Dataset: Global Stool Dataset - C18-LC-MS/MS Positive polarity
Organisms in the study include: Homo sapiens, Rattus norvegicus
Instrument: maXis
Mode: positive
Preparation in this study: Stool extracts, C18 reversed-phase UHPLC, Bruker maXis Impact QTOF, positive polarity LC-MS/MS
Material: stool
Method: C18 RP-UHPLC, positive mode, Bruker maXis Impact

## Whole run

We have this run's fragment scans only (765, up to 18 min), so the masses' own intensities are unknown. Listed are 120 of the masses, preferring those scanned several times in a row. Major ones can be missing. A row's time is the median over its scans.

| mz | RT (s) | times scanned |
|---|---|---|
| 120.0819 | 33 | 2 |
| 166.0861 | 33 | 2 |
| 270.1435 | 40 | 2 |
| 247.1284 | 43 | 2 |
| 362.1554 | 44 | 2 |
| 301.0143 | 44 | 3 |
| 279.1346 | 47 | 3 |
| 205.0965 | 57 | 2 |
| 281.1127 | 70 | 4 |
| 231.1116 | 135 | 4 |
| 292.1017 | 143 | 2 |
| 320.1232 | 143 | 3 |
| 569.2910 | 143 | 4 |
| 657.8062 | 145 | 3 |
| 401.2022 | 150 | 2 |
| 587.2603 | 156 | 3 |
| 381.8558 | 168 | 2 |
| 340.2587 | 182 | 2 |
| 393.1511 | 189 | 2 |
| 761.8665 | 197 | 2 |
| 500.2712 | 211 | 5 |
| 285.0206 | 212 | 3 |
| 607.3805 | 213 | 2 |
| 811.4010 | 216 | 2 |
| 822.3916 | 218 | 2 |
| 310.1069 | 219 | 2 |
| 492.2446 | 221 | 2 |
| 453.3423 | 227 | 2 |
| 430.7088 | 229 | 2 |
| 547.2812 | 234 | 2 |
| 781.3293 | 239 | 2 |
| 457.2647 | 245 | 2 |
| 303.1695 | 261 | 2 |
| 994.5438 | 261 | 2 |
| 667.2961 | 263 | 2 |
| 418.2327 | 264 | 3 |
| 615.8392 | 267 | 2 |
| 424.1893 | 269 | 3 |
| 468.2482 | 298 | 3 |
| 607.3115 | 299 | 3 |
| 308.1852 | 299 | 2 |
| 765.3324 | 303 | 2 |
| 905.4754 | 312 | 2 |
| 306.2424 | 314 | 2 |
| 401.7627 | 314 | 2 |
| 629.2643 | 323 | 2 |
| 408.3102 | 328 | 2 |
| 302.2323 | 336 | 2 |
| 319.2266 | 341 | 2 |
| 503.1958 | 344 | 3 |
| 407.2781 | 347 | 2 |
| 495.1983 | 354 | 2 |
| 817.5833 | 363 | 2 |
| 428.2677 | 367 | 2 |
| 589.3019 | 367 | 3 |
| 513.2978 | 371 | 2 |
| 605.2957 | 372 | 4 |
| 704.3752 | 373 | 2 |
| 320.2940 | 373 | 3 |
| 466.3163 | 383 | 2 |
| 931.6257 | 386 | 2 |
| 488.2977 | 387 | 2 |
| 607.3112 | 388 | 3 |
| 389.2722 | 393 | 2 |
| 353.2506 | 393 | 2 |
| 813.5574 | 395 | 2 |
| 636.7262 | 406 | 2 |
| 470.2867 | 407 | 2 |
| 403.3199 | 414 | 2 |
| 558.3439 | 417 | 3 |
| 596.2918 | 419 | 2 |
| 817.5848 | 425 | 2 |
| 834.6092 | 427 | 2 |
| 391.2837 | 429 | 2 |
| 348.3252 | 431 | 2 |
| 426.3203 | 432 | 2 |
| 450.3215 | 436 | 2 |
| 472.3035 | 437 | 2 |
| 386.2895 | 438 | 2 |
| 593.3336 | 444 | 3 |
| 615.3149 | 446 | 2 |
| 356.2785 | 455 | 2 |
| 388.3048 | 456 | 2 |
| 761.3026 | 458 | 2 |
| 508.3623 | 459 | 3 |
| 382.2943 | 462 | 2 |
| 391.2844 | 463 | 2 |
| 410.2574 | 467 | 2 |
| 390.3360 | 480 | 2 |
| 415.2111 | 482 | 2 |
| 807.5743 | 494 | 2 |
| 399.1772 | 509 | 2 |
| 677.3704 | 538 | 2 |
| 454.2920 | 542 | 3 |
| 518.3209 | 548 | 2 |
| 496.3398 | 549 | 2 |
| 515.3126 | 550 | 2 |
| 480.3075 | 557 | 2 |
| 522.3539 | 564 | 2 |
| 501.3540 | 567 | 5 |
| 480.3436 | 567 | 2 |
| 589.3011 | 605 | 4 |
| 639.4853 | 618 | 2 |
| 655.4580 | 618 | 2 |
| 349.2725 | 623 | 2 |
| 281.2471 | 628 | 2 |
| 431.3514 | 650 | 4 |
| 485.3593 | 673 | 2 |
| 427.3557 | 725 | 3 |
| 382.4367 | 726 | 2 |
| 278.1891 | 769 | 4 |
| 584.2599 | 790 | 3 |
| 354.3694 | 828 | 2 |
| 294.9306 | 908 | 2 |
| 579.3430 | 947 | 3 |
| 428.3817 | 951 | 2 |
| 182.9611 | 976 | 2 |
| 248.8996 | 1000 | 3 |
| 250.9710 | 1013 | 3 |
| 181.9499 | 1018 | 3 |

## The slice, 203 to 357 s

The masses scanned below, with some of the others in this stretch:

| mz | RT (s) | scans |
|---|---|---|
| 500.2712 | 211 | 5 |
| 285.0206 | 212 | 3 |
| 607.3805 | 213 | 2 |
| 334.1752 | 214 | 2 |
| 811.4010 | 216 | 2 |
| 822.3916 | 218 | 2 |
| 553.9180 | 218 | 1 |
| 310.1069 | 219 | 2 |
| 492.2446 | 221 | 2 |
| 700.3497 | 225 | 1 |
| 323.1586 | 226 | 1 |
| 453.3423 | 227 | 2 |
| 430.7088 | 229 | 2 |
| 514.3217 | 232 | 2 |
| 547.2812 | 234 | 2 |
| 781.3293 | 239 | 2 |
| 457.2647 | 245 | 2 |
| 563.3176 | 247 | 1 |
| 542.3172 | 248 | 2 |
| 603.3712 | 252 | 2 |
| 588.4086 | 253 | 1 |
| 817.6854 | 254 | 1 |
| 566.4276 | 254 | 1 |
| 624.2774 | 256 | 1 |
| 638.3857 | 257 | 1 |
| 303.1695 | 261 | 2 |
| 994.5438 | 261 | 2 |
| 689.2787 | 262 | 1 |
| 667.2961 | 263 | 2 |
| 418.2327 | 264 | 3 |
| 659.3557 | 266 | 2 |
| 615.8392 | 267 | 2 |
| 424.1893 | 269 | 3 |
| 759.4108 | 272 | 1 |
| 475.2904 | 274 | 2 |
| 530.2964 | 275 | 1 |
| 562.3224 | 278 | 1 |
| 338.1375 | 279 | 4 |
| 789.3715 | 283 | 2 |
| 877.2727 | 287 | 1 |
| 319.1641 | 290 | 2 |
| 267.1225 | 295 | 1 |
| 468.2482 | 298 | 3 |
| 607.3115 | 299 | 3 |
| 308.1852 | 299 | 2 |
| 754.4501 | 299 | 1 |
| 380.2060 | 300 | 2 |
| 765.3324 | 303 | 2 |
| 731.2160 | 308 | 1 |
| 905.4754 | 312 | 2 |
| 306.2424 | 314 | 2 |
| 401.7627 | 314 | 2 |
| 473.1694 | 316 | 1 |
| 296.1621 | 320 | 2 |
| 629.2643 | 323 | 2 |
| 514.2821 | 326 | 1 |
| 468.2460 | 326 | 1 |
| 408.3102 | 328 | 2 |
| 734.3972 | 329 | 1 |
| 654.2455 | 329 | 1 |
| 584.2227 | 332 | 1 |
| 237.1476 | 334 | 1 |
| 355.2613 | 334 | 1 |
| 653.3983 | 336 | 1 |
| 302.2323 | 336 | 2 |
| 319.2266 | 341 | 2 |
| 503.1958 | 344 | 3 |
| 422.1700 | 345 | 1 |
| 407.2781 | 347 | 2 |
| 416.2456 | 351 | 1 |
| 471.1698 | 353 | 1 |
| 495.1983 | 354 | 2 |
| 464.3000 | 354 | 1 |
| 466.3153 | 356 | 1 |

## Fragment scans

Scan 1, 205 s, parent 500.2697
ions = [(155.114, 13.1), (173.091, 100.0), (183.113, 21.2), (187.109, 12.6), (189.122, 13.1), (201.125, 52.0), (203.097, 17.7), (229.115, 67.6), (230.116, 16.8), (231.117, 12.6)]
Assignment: Ion C22H38N5O8+, likely [M+H]+ of C22H37N5O8; structure open. This scan alone may not settle the call. (p = 0.77).
Peaks: m/z 229.115 C8H15N5O3+•; m/z 201.125 C12H15N3+•; m/z 189.122 C8H17N2O3+; m/z 187.109 C11H13N3+•; m/z 173.091 C7H13N2O3+

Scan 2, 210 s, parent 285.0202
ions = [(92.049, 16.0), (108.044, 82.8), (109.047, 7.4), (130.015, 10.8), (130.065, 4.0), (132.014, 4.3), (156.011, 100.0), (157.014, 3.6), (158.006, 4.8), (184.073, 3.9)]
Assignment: [M+H]+ of C10H9ClN4O2S, probably Sulfachloropyridazine, Nc1ccc(S(=O)(=O)Nc2ccc(Cl)nn2)cc1. (p = 0.88). Likely class: Benzene and substituted derivatives.
Possible structures for C10H9ClN4O2S [M+H]+ (probability): Sulfachloropyridazine, Nc1ccc(S(=O)(=O)Nc2ccc(Cl)nn2)cc1 0.88; Sulfaclozine, Nc1ccc(S(=O)(=O)Nc2cncc(Cl)n2)cc1 0.04; other 0.08
Peaks: m/z 156.011 C6H6NO2S+ (*S(=O)(=O)c1ccc(N)cc1); m/z 130.015 C4H5ClN3+ (*Nc1ccc(Cl)nn1); m/z 108.044 C6H6NO+; m/z 92.049 C6H6N+ (*c1ccc(N)cc1)

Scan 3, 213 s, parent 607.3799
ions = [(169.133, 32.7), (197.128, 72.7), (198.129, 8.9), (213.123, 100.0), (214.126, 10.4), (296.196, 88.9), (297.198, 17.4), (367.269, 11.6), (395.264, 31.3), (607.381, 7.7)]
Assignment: Tentatively CC(C)C(NC(=O)C1CCCN1)C(=O)NC(C(=O)NC(C(=O)N1CCCC1C(=O)N1CCCC1C(=O)O)C(C)C)C(C)C or a related isomer (C30H50N6O7, [M+H]+). (p = 0.64). Likely class: Polypeptides.
Peaks: m/z 607.381 precursor; m/z 395.264 C20H35N4O4+; m/z 367.269 C19H35N4O3+; m/z 296.196 C15H26N3O3+; m/z 213.123 C10H17N2O3+; m/z 197.128 C10H17N2O2+; m/z 169.133 C9H17N2O+

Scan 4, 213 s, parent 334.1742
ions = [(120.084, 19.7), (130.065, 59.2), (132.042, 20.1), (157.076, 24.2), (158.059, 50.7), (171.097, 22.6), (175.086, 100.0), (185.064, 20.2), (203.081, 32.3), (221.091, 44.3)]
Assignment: Low-mass fragments fit 157.076 C10H9N2+, 130.065 C9H8N+. Possible markers: 130.065 (indole methylene).

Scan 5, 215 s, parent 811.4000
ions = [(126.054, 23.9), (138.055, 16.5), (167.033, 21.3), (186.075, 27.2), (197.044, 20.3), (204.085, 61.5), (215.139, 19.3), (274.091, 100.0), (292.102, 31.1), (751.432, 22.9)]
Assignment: Low-mass fragments fit 138.055 C7H8NO2+, 126.054 C6H8NO2+.

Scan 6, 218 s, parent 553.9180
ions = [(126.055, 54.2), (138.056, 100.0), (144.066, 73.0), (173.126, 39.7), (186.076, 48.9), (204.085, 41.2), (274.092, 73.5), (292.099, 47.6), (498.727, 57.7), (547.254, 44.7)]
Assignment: Low-mass fragments fit 126.055 C6H8NO2+.

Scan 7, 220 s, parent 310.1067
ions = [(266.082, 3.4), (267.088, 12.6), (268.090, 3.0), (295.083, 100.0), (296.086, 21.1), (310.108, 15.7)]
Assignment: Ion C18H16NO4+, likely [M+H]+ of C18H15NO4; structure open. (p = 0.98).
Peaks: m/z 310.108 precursor; m/z 295.083 C17H13NO4+•; m/z 267.088 C16H13NO3+•

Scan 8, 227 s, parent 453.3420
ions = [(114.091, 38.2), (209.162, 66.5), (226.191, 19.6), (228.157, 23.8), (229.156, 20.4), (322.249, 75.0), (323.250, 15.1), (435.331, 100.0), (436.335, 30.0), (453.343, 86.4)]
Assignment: Composition C24H45N4O4+; not identified further. (p = 0.98).
Peaks: m/z 453.343 precursor; m/z 435.331 C24H43N4O3+; m/z 229.156 C14H19N3+•; m/z 226.191 C12H24N3O+; m/z 114.091 C6H12NO+

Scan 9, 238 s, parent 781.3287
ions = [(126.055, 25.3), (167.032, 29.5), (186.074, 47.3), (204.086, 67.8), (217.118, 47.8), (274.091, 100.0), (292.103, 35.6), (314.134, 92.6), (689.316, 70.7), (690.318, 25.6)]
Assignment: Low-mass fragments fit 126.055 C6H8NO2+.

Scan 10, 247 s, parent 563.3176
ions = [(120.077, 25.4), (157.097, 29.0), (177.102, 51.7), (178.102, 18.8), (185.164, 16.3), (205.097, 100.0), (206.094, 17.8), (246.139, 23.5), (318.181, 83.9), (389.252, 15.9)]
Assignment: Low-mass fragments fit 157.097 C7H13N2O2+.

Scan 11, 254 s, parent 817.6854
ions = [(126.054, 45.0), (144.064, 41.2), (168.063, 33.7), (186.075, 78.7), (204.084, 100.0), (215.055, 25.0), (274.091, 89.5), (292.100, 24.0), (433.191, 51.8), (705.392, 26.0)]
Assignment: Low-mass fragments fit 144.064 C6H10NO3+, 126.054 C6H8NO2+.

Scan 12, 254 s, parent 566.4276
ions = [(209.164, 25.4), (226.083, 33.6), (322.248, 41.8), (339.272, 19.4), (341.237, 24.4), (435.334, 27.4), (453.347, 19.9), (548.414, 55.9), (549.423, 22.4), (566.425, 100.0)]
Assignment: Best ion formula, uncertain: C30H56N5O5+. The call may need more than this one scan.

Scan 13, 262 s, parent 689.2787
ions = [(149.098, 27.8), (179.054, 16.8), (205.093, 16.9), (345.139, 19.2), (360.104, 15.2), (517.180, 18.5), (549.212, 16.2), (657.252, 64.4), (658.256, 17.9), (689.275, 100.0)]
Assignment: Ion C34H42N4NaO10+, likely [M+Na]+ of C34H42N4O10; structure open. (p = 0.88). Likely class: Tetrapyrroles and derivatives. This ion alone may not settle the call.
Peaks: m/z 689.275 precursor; m/z 657.252 C33H38N4NaO9+; m/z 360.104 C16H19NNaO7+; m/z 179.054 C6H11O6+

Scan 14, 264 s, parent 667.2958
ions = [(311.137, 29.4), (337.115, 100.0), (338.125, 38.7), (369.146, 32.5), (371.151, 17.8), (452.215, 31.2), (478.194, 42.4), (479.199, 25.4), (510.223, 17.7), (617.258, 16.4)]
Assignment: Elutes with scan 13, and the two masses fit one molecule, C34H42N4O10, as [M+Na]+ there and [M+H]+ here. So this ion is probably C34H43N4O10+.
Possible structures for C34H42N4O10 [M+H]+ (probability): COC(=O)C1C(=O)c2c([nH]c(CC3NC(=O)C(C)=C3CCO)c2C)C1c1[nH]c(CC2NC(=O)C(C(O)CO)=C2C)c(C)c1CCC(=O)O (in silico) 0.16; other 0.84
Peaks: m/z 617.258 C33H37N4O8+; m/z 479.199 C23H31N2O9+; m/z 478.194 C26H28N3O6+; m/z 452.215 C25H30N3O5+; m/z 338.125 C19H18N2O4+•; m/z 337.115 C16H19NO7+•; m/z 311.137 C18H19N2O3+

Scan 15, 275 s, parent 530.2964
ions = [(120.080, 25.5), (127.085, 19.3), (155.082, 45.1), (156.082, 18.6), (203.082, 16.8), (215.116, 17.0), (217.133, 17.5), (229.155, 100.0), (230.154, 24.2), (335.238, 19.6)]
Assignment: Best ion formula, uncertain: C27H40N5O6+. This scan alone may not settle the call.

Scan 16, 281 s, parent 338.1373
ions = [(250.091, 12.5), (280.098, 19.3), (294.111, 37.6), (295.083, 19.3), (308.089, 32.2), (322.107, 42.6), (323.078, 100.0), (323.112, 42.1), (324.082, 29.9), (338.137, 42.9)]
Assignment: Best ion formula, uncertain: C20H20NO4+.

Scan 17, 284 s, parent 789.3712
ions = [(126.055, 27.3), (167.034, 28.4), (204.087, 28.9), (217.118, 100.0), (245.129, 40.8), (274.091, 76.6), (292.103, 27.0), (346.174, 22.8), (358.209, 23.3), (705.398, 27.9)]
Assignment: Low-mass fragments fit 126.055 C6H8NO2+.

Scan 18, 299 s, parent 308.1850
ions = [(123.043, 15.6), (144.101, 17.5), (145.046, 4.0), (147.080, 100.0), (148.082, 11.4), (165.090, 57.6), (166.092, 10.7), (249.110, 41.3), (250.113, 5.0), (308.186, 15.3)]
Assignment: Composition C17H26NO4+; not identified further. (p = 0.99).
Possible structures for C17H25NO4 [M+H]+ (probability): CC(C)c1ccc(C(=O)OC(CC(=O)[O-])C[N+](C)(C)C)cc1 (in silico) 0.07; CCCc1ccc(C(=O)OC(CC(=O)[O-])C[N+](C)(C)C)cc1 (in silico) 0.03; other 0.90
Peaks: m/z 308.186 precursor; m/z 249.110 C14H17O4+; m/z 165.090 C10H13O2+; m/z 147.080 C10H11O+; m/z 144.101 C7H14NO2+; m/z 123.043 C7H7O2+

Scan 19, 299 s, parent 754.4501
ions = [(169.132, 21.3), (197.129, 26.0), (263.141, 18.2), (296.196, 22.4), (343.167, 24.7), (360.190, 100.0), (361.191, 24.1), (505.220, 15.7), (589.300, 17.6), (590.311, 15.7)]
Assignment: Ion C39H60N7O8+, likely [M+H]+ of C39H59N7O8; structure open. (p = 0.82). Likely class: Polypeptides. This scan alone may not settle the call.
Possible structures for C39H59N7O8 [M+H]+ (probability): CC(C)C(N)C(=O)N1CCCC1C(=O)NC(C(=O)NC(C(=O)N1CCCC1C(=O)N1CCCC1C(=O)NC(Cc1ccccc1)C(=O)O)C(C)C)C(C)C (in silico) 0.10; other 0.90
Peaks: m/z 589.300 C35H43NO7+•; m/z 505.220 C30H33O7+; m/z 343.167 C24H23O2+; m/z 296.196 C15H26N3O3+; m/z 263.141 C19H19O+; m/z 169.132 C9H17N2O+

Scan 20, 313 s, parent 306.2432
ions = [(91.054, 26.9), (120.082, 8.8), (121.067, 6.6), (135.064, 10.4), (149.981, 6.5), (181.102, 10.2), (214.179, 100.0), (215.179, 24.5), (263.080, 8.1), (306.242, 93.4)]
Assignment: Composition C19H32NO2+; not identified further. (p = 0.97).
Peaks: m/z 214.179 C12H24NO2+; m/z 91.054 C7H7+

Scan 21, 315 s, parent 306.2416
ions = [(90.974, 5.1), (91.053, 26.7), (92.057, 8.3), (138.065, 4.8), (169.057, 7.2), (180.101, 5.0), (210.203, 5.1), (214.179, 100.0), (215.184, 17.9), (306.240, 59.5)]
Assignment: Composition C19H32NO2+; not identified further. This scan alone may not settle the call. (p = 0.94).
Peaks: m/z 306.240 precursor; m/z 214.179 C12H24NO2+; m/z 180.101 C10H14NO2+; m/z 91.053 C7H7+

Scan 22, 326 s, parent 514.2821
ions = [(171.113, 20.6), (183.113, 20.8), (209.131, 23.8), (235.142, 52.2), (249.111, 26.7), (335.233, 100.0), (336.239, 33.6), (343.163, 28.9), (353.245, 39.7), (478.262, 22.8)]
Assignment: Best ion formula, uncertain: C26H44NO7S+. This scan alone may not settle the call.

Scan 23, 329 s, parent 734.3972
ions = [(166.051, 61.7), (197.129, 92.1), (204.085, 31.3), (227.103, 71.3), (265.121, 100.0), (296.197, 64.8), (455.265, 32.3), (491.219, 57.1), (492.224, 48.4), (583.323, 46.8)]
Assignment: No confident match or formula.

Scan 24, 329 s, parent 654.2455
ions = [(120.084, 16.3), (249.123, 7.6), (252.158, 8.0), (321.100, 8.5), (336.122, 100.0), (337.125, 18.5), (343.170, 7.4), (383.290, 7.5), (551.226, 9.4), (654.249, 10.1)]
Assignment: No annotation.

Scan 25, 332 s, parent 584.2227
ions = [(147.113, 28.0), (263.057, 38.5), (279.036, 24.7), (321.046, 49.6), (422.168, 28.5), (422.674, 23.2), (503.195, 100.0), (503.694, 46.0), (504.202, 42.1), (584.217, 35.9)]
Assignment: Precursor loses C6H10O5 to 422.168. Low-mass fragments fit 147.113 C6H15N2O2+.

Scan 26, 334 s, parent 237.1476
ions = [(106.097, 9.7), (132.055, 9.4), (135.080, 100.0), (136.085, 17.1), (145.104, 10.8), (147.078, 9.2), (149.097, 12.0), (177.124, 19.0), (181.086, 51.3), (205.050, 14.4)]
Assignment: Low-mass fragments fit 135.080 C9H11O+, 106.097 C3H12N3O+.

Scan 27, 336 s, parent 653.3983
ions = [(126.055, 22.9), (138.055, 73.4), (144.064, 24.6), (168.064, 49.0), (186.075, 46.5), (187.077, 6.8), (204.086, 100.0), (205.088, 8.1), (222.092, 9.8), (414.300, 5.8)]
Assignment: Ion C34H57N2O10+, likely [M+H]+ of C34H56N2O10; structure open. (p = 0.95). Likely class: Steroids and steroid derivatives.
Peaks: m/z 414.300 C26H40NO3+; m/z 204.086 C8H14NO5+; m/z 186.075 C8H12NO4+; m/z 168.064 C8H10NO3+; m/z 144.064 C6H10NO3+; m/z 138.055 C7H8NO2+; m/z 126.055 C6H8NO2+

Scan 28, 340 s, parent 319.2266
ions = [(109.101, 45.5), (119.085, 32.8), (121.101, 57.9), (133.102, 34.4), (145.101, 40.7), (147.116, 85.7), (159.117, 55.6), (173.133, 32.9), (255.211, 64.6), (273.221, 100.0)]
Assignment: Ion C20H31O3+, likely [M+H]+ of C20H30O3; structure open. (p = 0.91). Likely class: Prenol lipids.
Possible structures (probability): Isosteviol, CC12CCC3C(CCC4C(C)(C(=O)O)CCCC34C)(CC1=O)C2 as [M+H]+ 0.23; Steviol, C=C1CC23CCC4C(C)(C(=O)O)CCCC4(C)C2CCC1(O)C3 as [M+H]+ 0.12; C=C1CCC2C(C)(C(=O)O)CCCC2(C)C1CCC(=CCO)CO as [M+H-H2O]+ 0.08; other 0.57
Peaks: m/z 273.221 C19H29O+; m/z 159.117 C12H15+; m/z 147.116 C11H15+; m/z 145.101 C11H13+; m/z 121.101 C9H13+; m/z 119.085 C9H11+; m/z 109.101 C8H13+

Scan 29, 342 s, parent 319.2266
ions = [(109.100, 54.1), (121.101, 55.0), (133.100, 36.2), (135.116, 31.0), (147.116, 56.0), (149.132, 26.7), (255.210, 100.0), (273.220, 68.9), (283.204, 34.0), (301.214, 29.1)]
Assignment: Composition C20H31O3+; not identified further. (p = 1.00). Likely class: Prenol lipids.
Peaks: m/z 301.214 C20H29O2+; m/z 283.204 C20H27O+; m/z 273.220 C19H29O+; m/z 255.210 C19H27+; m/z 149.132 C11H17+; m/z 147.116 C11H15+; m/z 135.116 C10H15+; m/z 133.100 C10H13+; m/z 121.101 C9H13+; m/z 109.100 C8H13+

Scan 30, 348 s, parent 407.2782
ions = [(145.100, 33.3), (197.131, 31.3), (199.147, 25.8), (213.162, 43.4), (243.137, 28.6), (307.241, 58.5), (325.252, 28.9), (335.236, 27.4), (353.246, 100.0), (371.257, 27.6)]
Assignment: Neutral formula C24H38O5 ([M+H]+); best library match 3-alpha-7-beta-12-keto, SMILES O=C1CC2C(C(O)CC3CC(O)CCC32C)C2CCC(C(C)CCC(=O)O)C12C.
Peaks: m/z 371.257 C24H35O3+; m/z 353.246 C24H33O2+; m/z 335.236 C24H31O+; m/z 325.252 C23H33O+; m/z 307.241 C23H31+; m/z 213.162 C16H21+; m/z 199.147 C15H19+; m/z 197.131 C15H17+; m/z 145.100 C11H13+

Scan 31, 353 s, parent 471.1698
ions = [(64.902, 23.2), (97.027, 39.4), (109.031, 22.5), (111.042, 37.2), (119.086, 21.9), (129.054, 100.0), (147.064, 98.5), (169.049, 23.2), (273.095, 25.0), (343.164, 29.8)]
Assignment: Composition C18H31O14+; not identified further. Much of the strong signal is not assigned to this ion.

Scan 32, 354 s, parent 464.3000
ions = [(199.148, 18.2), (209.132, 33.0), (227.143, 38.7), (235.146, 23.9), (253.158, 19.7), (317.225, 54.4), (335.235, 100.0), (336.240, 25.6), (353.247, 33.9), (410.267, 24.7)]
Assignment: Level 3: related to the [M+H]+ ion of glycocholic acid, CC(CCC(=O)NCC(=O)O)C1CCC2C3C(O)CC4CC(O)CCC4(C)C3CC(O)C12C, with -H2 (-2.0157 Da). That gives C26H41NO6 ([M+H]+). Treat the relationship as a lead only.
Peaks: m/z 410.267 C26H36NO3+; m/z 353.247 C24H33O2+; m/z 335.235 C24H31O+; m/z 317.225 C24H29+; m/z 253.158 C18H21O+; m/z 227.143 C16H19O+; m/z 209.132 C16H17+; m/z 199.148 C15H19+

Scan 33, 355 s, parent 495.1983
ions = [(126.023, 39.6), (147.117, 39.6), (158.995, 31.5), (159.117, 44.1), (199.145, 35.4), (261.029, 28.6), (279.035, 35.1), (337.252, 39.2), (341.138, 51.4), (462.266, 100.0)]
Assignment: Low-mass fragments fit 159.117 C12H15+.

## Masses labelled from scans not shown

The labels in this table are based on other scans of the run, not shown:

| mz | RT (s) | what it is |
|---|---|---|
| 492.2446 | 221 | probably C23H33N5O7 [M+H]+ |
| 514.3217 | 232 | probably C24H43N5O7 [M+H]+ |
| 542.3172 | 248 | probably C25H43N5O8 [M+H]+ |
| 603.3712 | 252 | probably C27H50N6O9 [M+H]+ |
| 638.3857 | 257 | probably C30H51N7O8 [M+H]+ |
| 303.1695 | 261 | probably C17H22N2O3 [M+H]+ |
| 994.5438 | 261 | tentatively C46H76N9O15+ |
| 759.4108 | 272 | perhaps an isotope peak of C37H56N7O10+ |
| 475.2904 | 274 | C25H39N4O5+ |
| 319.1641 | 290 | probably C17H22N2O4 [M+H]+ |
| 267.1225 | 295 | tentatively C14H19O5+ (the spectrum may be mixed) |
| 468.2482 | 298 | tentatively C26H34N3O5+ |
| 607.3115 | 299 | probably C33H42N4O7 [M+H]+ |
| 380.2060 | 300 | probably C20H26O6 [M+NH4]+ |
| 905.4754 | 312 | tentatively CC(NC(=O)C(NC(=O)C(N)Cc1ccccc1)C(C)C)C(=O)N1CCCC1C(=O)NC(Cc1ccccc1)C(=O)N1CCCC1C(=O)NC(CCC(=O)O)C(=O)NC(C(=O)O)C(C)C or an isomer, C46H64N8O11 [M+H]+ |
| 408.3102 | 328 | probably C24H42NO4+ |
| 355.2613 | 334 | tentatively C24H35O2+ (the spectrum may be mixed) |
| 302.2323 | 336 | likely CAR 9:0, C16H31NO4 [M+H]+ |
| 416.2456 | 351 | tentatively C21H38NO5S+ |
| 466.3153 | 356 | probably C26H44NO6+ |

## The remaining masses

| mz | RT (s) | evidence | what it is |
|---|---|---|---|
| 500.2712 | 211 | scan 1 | probably C22H37N5O8 [M+H]+ |
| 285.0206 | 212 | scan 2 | likely Sulfachloropyridazine, C10H9ClN4O2S [M+H]+, often an added standard |
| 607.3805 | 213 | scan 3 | tentatively CC(C)C(NC(=O)C1CCCN1)C(=O)NC(C(=O)NC(C(=O)N1CCCC1C(=O)N1CCCC1C(=O)O)C(C)C)C(C)C or an isomer, C30H50N6O7 [M+H]+ |
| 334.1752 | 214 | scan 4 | unassigned |
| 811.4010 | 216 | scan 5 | unassigned |
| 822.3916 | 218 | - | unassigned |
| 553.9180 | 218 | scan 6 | unassigned |
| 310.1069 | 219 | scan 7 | probably C18H15NO4 [M+H]+ |
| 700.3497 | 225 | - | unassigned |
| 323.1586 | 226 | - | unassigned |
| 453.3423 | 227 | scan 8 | C24H45N4O4+ |
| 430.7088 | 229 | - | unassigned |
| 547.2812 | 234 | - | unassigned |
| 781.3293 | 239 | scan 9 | unassigned |
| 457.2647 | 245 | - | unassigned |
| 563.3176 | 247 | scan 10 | unassigned |
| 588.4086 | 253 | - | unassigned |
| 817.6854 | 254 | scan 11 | unassigned |
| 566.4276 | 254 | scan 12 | tentatively C30H56N5O5+ |
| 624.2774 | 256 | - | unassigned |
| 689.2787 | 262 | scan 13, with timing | probably [M+Na]+ of the molecule that gives 667.2961 (C34H42N4O10) |
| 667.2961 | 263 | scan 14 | probably C34H42N4O10 [M+H]+ |
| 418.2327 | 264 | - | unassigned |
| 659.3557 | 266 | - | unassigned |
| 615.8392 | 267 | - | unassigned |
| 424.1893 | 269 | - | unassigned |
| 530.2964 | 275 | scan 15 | tentatively C27H40N5O6+ |
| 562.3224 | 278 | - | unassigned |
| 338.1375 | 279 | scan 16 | tentatively C20H20NO4+ |
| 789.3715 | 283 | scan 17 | unassigned |
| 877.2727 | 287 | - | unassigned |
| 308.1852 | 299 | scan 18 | C17H26NO4+ |
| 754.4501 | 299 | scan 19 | probably C39H59N7O8 [M+H]+ |
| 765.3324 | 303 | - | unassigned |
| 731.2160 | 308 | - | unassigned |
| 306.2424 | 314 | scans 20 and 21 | C19H32NO2+ |
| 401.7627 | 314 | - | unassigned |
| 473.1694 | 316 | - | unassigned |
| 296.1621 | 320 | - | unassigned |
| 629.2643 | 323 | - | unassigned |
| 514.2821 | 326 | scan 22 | tentatively C26H44NO7S+ |
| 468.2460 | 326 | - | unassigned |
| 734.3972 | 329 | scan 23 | unassigned |
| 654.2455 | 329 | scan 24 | unassigned |
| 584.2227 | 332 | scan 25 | unassigned |
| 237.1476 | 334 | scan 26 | unassigned |
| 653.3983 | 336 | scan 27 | probably C34H56N2O10 [M+H]+ |
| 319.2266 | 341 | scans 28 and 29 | probably C20H30O3 [M+H]+ |
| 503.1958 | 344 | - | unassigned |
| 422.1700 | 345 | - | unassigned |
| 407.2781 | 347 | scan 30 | putatively 3-alpha-7-beta-12-keto, C24H38O5 [M+H]+ |
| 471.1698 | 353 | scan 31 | probably C18H31O14+ (the spectrum may be mixed) |
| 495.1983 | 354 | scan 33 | unassigned |
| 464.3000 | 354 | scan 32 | probably C26H41NO6 [M+H]+ |

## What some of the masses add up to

- At 263 s, 2 masses probably come from one molecule, C34H42N4O10: 667.2961 [M+H]+ and 689.2787 [M+Na]+.